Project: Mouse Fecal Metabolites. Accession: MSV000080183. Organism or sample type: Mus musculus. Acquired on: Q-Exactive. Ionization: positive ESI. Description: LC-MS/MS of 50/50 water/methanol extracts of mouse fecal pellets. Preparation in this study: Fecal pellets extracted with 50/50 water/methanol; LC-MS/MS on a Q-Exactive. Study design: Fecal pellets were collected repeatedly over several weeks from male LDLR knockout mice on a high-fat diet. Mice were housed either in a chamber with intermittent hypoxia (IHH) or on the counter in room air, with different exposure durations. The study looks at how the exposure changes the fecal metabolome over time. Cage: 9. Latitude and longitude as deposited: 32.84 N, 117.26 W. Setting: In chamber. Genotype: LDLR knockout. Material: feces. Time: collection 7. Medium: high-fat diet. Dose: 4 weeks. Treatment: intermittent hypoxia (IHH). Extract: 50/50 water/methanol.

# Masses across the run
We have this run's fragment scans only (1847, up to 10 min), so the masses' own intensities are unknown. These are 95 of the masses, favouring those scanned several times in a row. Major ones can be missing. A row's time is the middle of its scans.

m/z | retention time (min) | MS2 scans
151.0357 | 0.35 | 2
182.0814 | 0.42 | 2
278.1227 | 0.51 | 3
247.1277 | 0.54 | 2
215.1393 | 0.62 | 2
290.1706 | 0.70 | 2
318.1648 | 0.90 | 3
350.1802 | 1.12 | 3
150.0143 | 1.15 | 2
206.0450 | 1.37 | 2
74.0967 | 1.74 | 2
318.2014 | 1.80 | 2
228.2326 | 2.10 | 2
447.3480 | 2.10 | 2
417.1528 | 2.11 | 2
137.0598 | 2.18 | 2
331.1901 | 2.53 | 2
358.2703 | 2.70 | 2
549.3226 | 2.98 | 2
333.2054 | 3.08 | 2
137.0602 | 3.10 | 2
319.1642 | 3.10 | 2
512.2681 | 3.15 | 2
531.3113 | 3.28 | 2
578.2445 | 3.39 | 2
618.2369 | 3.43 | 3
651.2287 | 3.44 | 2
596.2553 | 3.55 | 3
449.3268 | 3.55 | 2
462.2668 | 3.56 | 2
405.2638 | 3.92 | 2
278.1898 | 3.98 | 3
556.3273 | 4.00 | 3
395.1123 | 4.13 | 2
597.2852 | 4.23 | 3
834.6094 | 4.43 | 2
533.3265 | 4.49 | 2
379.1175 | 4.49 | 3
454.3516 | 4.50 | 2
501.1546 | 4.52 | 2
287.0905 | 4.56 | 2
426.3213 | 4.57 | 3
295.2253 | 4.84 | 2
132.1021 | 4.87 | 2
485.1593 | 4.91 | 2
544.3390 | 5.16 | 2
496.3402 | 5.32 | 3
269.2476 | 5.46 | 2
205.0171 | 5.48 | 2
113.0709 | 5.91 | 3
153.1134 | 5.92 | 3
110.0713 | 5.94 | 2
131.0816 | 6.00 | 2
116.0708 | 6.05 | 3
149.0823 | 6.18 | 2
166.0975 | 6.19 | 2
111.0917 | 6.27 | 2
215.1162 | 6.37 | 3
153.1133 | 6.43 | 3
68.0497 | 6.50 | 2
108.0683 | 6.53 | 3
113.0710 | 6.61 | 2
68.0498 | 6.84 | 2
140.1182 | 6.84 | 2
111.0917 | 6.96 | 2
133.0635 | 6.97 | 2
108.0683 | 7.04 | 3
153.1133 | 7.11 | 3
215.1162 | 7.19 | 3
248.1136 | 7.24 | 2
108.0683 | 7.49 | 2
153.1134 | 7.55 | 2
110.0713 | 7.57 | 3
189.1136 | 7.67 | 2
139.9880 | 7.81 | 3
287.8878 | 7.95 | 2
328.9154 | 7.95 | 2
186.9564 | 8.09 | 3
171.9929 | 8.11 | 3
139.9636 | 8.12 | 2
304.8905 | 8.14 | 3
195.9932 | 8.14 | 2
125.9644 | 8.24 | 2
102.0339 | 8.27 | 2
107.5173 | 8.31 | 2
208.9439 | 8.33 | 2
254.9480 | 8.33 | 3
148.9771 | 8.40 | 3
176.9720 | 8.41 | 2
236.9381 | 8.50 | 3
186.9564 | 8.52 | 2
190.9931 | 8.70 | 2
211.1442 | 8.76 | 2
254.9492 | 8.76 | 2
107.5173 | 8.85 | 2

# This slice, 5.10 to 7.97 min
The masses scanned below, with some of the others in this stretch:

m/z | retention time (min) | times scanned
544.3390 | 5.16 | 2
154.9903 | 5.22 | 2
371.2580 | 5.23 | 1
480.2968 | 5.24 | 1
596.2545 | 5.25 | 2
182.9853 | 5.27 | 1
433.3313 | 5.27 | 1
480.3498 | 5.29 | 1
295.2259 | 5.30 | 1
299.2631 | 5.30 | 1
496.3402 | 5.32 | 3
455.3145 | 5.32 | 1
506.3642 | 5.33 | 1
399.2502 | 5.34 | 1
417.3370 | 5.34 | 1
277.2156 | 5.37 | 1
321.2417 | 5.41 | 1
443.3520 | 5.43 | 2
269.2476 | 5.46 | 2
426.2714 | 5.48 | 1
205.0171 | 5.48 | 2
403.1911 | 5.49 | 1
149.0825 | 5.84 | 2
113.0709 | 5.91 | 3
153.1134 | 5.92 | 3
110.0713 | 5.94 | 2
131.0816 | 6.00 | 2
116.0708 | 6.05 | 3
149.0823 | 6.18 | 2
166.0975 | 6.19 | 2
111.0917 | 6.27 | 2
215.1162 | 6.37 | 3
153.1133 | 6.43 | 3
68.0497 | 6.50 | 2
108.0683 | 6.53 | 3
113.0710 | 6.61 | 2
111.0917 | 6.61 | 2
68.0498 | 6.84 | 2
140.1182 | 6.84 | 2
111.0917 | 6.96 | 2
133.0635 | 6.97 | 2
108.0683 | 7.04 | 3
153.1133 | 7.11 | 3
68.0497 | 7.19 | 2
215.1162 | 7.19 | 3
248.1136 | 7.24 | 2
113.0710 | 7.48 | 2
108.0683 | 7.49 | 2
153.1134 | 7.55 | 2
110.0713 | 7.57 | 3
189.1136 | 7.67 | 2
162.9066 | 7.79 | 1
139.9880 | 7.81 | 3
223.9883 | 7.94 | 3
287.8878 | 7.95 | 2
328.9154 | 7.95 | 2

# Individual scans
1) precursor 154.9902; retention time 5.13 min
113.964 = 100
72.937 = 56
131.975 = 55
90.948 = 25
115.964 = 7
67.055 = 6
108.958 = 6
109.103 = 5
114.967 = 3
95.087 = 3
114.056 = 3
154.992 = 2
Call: Reads as inorganic or metal-containing ion.

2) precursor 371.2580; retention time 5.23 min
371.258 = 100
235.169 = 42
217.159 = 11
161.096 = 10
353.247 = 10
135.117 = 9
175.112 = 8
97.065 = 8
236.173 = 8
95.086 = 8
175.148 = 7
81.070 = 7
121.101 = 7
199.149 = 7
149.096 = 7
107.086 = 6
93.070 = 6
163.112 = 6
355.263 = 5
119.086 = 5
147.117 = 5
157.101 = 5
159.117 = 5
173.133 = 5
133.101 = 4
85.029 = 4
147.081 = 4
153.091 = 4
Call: [M+H]+ of C24H34O3, probably 3-oxochola-4,6-dien-24-oate, CC(CCC(=O)O)C1CCC2C3C=CC4=CC(=O)CCC4(C)C3CCC12C. Class: Steroids and steroid derivatives.
Annotated peaks:
81.070 C6H9+
85.029 C4H5O2+
93.070 C7H9+
95.086 C7H11+
97.065 C6H9O+
107.086 C8H11+
119.086 C9H11+
121.101 C9H13+
133.101 C10H13+
135.117 C10H15+
147.081 C10H11O+
147.117 C11H15+
149.096 C10H13O+
153.091 C9H13O2+
157.101 C12H13+
159.117 C12H15+
161.096 C11H13O+
163.112 C11H15O+
173.133 C13H17+
175.112 C12H15O+
175.148 C13H19+
199.149 C15H19+
217.159 C15H21O+
235.169 C15H23O2+
353.247 C24H33O2+ (loss of H2O)
371.258 C24H35O3+ (precursor)
Possible structures for C24H34O3 [M+H]+ (probability):
3-oxochola-4,6-dien-24-oate, CC(CCC(=O)O)C1CCC2C3C=CC4=CC(=O)CCC4(C)C3CCC12C, p=86%
C=CCC1CC2=CC(=O)CCC2(C)C2CCC3(C)C(CC(=O)O)CCC3C12, p=3%
something else, p=11%

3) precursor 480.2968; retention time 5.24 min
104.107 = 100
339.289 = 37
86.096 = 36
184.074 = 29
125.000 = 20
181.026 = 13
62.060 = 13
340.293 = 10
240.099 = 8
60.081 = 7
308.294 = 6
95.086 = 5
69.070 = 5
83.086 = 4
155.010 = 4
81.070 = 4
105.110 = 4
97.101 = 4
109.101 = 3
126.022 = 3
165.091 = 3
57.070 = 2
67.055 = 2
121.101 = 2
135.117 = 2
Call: By mass alone: 104.107 C5H14NO+, 95.086 C7H11+, 86.096 C5H12N+, 62.060 C2H8NO+, 60.081 C3H10N+. Commonly read as 104.107 (choline), though other structures fit.

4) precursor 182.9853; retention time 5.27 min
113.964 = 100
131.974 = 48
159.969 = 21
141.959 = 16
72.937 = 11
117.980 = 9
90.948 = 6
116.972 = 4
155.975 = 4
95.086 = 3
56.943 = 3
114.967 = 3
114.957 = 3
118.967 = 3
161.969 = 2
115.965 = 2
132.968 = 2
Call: Reads as inorganic or metal-containing ion.

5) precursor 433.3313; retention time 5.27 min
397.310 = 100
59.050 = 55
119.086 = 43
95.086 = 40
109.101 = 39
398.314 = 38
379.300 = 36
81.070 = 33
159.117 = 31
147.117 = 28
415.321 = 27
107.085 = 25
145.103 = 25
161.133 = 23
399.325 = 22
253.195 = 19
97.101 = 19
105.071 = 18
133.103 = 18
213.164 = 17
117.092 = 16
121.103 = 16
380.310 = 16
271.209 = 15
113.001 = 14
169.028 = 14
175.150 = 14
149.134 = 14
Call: The ion is C27H45O4+.
Annotated peaks:
59.050 C3H7O+
81.070 C6H9+
95.086 C7H11+
97.101 C7H13+
105.071 C8H9+
107.085 C8H11+
109.101 C8H13+
119.086 C9H11+
147.117 C11H15+
159.117 C12H15+
161.133 C12H17+
213.164 C16H21+
379.300 C27H39O+ (loss of 3 H2O)
380.310 C27H40O+•
397.310 C27H41O2+ (loss of 2 H2O)
415.321 C27H43O3+ (loss of H2O)
Possible structures (probability):
3beta,4beta-dihydroxycholest-5-en-26-oate, CC(CCCC(C)C1CCC2C3CC=C4C(O)C(O)CCC4(C)C3CCC12C)C(=O)O as [M+H]+, p=5%
trihydroxycholestanoic acid, CC(CCCC(C)C1CCC2C3C(O)CC4CC(O)CCC4(C)C3CC(O)C12C)C(=O)O as [M+H-H2O]+, p=4%
CC(CCCC(C)C1CC(O)C2C3C(O)CC4CC(O)CCC4(C)C3CCC12C)C(=O)O as [M+H-H2O]+, p=3%
CC(CCCC(C)C1C(O)CC2C3C(O)CC4CC(O)CCC4(C)C3CCC21C)C(=O)O as [M+H-H2O]+, p=3%
something else, p=85%

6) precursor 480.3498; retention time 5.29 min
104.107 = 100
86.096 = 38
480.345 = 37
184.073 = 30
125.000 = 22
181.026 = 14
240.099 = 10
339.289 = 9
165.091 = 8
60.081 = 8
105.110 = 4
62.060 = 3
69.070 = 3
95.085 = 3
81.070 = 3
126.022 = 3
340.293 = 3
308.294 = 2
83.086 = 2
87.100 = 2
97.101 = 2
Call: By mass alone: 104.107 C5H14NO+, 86.096 C5H12N+, 60.081 C3H10N+. Commonly read as 104.107 (choline), though other structures fit.

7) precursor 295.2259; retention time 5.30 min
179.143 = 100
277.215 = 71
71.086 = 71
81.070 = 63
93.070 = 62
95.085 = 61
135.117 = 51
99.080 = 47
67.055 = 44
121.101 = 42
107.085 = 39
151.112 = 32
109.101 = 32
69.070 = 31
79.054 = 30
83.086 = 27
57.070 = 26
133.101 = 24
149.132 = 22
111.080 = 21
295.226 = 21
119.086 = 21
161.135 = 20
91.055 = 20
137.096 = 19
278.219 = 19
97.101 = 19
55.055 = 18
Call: Likely formula C18H30O3 ([M+H]+, ion C18H31O3+). Class: Fatty Acyls.
Annotated peaks:
55.055 C4H7+
57.070 C4H9+
67.055 C5H7+
69.070 C5H9+
71.086 C5H11+
79.054 C6H7+
81.070 C6H9+
83.086 C6H11+
91.055 C7H7+
93.070 C7H9+
95.085 C7H11+
97.101 C7H13+
99.080 C6H11O+
107.085 C8H11+
109.101 C8H13+
111.080 C7H11O+
119.086 C9H11+
121.101 C9H13+
133.101 C10H13+
135.117 C10H15+
137.096 C9H13O+
149.132 C11H17+
151.112 C10H15O+
179.143 C12H19O+
277.215 C18H29O2+ (loss of H2O)
295.226 C18H31O3+ (precursor)

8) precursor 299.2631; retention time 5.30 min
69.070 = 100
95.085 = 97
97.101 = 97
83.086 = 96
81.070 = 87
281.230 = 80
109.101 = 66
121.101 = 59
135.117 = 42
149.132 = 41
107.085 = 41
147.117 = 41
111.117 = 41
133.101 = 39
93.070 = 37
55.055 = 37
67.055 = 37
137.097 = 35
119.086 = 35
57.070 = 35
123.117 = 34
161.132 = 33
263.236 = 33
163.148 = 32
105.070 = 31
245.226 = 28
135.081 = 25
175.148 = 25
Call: By mass alone: 97.101 C7H13+, 95.085 C7H11+, 93.070 C7H9+, 83.086 C6H11+, 81.070 C6H9+, 69.070 C5H9+, 67.055 C5H7+, 57.070 C4H9+, 55.055 C4H7+.

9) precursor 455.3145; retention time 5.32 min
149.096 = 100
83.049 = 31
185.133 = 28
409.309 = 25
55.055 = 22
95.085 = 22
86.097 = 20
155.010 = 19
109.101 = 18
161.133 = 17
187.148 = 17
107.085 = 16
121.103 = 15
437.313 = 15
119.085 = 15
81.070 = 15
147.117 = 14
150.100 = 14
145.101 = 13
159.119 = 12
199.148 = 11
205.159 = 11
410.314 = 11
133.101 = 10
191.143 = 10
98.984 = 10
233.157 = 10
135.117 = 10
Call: Mass differences fit CH2O2 to 409.309. By mass alone: 161.133 C12H17+, 147.117 C11H15+, 145.101 C11H13+, 135.117 C10H15+, 133.101 C10H13+, 119.085 C9H11+, 109.101 C8H13+, 107.085 C8H11+, 95.085 C7H11+, 86.097 C5H12N+, 81.070 C6H9+, 55.055 C4H7+. Commonly read as 86.097 (leucine or isoleucine immonium), though other structures fit.

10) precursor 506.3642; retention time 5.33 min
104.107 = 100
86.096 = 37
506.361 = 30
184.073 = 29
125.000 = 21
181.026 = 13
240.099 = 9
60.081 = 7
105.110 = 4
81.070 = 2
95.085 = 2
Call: Probably LPC O-18:2, C26H52NO6P, as [M+H]+.
Annotated peaks:
60.081 C3H10N+
86.096 C5H12N+
104.107 C5H14NO+
125.000 C2H6O4P+
181.026 C5H10O5P+
184.073 C5H15NO4P+
240.099 C8H19NO5P+
506.361 C26H53NO6P+ (precursor)

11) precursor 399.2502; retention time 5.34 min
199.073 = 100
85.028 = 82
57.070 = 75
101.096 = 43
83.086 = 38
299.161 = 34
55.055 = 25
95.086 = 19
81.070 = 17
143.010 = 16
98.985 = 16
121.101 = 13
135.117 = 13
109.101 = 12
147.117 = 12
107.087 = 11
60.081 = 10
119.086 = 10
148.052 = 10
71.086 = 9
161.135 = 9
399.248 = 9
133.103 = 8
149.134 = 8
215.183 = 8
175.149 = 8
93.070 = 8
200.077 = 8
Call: [M+H]+ of C18H39O7P, probably Tri(butoxyethyl)phosphate, CCCCOCCOP(=O)(OCCOCCCC)OCCOCCCC.
Annotated peaks:
55.055 C4H7+
57.070 C4H9+
71.086 C5H11+
81.070 C6H9+
83.086 C6H11+
85.028 C4H5O2+
93.070 C7H9+
95.086 C7H11+
98.985 H4O4P+
101.096 C6H13O+
107.087 C8H11+
109.101 C8H13+
119.086 C9H11+
121.101 C9H13+
135.117 C10H15+
143.010 C2H8O5P+
147.117 C11H15+
175.149 C13H19+
199.073 C6H16O5P+
299.161 C12H28O6P+
399.248 C18H40O7P+ (precursor)
Possible structures for C18H39O7P [M+H]+ (probability):
Tri(butoxyethyl)phosphate, CCCCOCCOP(=O)(OCCOCCCC)OCCOCCCC, p=85%
something else, p=15%

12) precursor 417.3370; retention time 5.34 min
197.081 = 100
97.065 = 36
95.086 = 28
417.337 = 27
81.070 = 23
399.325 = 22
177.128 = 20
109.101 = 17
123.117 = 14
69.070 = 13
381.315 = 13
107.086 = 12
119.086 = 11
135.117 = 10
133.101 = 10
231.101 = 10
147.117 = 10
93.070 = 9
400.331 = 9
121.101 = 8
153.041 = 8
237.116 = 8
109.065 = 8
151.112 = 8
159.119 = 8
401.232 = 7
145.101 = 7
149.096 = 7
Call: The ion is C27H45O3+. Class: Steroids and steroid derivatives. This scan alone may not settle the call.
Annotated peaks:
69.070 C5H9+
81.070 C6H9+
93.070 C7H9+
95.086 C7H11+
97.065 C6H9O+
107.086 C8H11+
109.065 C7H9O+
109.101 C8H13+
119.086 C9H11+
121.101 C9H13+
123.117 C9H15+
133.101 C10H13+
135.117 C10H15+
145.101 C11H13+
147.117 C11H15+
149.096 C10H13O+
151.112 C10H15O+
177.128 C12H17O+
381.315 C27H41O+ (loss of 2 H2O)
399.325 C27H43O2+ (loss of H2O)
417.337 C27H45O3+ (precursor)

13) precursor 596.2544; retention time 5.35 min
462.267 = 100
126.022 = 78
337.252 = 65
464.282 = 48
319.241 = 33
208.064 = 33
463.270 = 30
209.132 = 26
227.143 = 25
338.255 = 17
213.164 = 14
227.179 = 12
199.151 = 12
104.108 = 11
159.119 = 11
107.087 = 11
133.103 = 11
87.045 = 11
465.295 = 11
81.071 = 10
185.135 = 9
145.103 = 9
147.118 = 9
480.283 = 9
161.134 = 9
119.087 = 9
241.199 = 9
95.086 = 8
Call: Tentatively 3-Sulfocholyltaurine, CC(CCC(=O)NCCS(=O)(=O)O)C1CCC2C3C(O)CC4CC(OS(=O)(=O)O)CCC4(C)C3CC(O)C12C or a related isomer (C26H45NO10S2, [M+H]+).
Annotated peaks:
81.071 C6H9+
87.045 C4H7O2+
95.086 C7H11+
104.108 C5H14NO+
107.087 C8H11+
119.087 C9H11+
126.022 C2H8NO3S+
185.135 C11H21S+
199.151 C12H23S+
208.064 C7H14NO4S+
209.132 C16H17+
213.164 C16H21+
227.143 C16H19O+
227.179 C17H23+
241.199 C15H29S+
319.241 C24H31+
337.252 C24H33O+
462.267 C22H40NO9+
Possible structures for C26H45NO10S2 [M+H]+ (probability):
3-Sulfocholyltaurine, CC(CCC(=O)NCCS(=O)(=O)O)C1CCC2C3C(O)CC4CC(OS(=O)(=O)O)CCC4(C)C3CC(O)C12C, p=17%
CC(CCC(=O)NCCS(=O)(=O)O)C1CCC2C3C(OS(=O)(=O)O)CC4CC(O)CCC4(C)C3CC(O)C12C, p=9%
CC(CCC(=O)NCCS(=O)(=O)O)C1CCC2C3C(OS(=O)(=O)O)C(O)C4CC(O)CCC4(C)C3CCC12C, p=5%
something else, p=69%

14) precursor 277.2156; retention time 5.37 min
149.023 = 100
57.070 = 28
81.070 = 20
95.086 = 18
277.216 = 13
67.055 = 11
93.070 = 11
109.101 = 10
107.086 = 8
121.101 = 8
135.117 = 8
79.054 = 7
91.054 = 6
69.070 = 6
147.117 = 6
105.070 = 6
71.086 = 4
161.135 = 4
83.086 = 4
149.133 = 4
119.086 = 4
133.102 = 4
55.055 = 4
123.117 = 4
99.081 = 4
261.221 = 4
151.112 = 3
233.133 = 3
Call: Comes out with scan 7, and the two masses fit one molecule, C18H30O3, as [M+H]+ there and [M+H-H2O]+ here. So this ion is probably C18H29O2+.

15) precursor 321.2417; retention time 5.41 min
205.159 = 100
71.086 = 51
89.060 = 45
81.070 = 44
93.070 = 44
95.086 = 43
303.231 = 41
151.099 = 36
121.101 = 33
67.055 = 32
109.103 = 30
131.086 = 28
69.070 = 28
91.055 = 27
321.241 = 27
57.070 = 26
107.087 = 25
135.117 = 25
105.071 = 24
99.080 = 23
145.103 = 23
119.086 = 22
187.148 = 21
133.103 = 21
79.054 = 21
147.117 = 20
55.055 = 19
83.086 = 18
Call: The ion is C20H33O3+.
Annotated peaks:
55.055 C4H7+
57.070 C4H9+
67.055 C5H7+
69.070 C5H9+
71.086 C5H11+
79.054 C6H7+
81.070 C6H9+
83.086 C6H11+
91.055 C7H7+
93.070 C7H9+
95.086 C7H11+
99.080 C6H11O+
119.086 C9H11+
121.101 C9H13+
131.086 C10H11+
135.117 C10H15+
147.117 C11H15+
187.148 C14H19+
205.159 C14H21O+
303.231 C20H31O2+ (loss of H2O)
321.241 C20H33O3+ (precursor)

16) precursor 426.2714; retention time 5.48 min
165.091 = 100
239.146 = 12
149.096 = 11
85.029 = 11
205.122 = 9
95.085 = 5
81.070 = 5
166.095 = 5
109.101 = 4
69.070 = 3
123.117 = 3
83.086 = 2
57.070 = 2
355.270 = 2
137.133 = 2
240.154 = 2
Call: By mass alone: 95.085 C7H11+, 85.029 C4H5O2+.

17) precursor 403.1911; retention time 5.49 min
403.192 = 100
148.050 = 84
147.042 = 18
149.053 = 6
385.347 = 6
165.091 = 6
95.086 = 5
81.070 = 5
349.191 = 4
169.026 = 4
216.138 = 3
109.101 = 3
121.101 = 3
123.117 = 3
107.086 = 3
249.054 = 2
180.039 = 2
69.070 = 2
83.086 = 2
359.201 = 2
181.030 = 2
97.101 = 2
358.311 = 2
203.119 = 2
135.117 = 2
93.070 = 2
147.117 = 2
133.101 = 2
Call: By mass alone: 95.086 C7H11+, 81.070 C6H9+.

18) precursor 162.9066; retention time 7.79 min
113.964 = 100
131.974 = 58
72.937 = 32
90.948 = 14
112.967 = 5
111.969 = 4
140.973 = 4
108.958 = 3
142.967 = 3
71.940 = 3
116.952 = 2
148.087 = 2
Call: Reads as inorganic or metal-containing ion.

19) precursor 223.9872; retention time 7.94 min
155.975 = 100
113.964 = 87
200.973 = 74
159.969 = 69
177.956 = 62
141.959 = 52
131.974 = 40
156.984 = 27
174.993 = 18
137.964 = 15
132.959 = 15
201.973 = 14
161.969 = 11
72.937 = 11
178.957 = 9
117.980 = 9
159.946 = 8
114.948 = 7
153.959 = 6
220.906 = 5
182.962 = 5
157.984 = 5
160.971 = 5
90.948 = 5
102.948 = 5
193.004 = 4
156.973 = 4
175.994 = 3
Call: Reads as inorganic or metal-containing ion.

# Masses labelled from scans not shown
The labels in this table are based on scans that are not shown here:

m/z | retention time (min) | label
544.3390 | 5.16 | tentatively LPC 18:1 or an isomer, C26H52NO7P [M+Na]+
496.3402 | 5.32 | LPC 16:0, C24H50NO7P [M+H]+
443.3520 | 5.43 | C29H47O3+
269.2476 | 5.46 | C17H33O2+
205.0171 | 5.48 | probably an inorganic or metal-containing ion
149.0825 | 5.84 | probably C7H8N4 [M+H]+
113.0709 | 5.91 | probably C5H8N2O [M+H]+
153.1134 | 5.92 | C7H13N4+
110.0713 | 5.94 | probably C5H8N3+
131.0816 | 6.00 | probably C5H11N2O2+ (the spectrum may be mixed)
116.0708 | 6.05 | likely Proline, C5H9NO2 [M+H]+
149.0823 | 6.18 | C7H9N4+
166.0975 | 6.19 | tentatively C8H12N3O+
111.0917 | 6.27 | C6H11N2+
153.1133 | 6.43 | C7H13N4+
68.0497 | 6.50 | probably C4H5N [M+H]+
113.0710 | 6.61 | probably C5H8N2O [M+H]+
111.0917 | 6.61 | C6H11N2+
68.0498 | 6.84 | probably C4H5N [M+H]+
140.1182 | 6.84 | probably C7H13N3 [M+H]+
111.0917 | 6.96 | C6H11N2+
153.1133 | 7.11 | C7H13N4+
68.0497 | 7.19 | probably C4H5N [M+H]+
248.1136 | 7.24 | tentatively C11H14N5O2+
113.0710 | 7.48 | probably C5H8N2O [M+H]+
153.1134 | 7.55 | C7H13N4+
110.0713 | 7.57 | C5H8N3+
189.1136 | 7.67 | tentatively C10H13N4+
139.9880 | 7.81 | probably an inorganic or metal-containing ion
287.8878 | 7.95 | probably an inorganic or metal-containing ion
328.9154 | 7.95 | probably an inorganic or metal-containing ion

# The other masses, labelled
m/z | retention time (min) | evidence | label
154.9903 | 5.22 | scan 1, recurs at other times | probably an inorganic or metal-containing ion (perhaps background, or a peak's tail)
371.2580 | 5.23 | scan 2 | likely 3-oxochola-4,6-dien-24-oate, C24H34O3 [M+H]+
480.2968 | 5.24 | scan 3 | unassigned
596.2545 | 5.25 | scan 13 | tentatively 3-Sulfocholyltaurine or an isomer, C26H45NO10S2 [M+H]+
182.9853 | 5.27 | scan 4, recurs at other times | probably an inorganic or metal-containing ion (perhaps background, or a peak's tail)
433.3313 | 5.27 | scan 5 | C27H45O4+
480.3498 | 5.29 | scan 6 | unassigned
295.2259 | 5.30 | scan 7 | probably C18H30O3 [M+H]+
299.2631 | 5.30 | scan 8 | unassigned
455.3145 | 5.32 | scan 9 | unassigned
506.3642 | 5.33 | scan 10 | likely LPC O-18:2, C26H52NO6P [M+H]+
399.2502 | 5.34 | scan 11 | likely Tri(butoxyethyl)phosphate, C18H39O7P [M+H]+, usually a lab contaminant
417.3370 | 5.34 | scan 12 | probably C27H45O3+
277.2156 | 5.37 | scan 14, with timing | probably [M+H-H2O]+ of the molecule that gives 295.2259 (C18H30O3)
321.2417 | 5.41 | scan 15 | C20H33O3+
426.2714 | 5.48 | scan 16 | unassigned
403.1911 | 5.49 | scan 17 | unassigned
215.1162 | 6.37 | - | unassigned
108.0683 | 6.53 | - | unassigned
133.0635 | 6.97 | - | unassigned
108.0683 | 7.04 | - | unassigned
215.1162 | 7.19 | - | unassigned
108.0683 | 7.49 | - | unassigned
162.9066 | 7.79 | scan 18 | probably an inorganic or metal-containing ion
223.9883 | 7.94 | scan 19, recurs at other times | probably an inorganic or metal-containing ion (perhaps background, or a peak's tail)

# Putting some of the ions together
- At 5.30 min, 2 masses probably come from one molecule, C18H30O3: 295.2259 [M+H]+ and 277.2156 [M+H-H2O]+.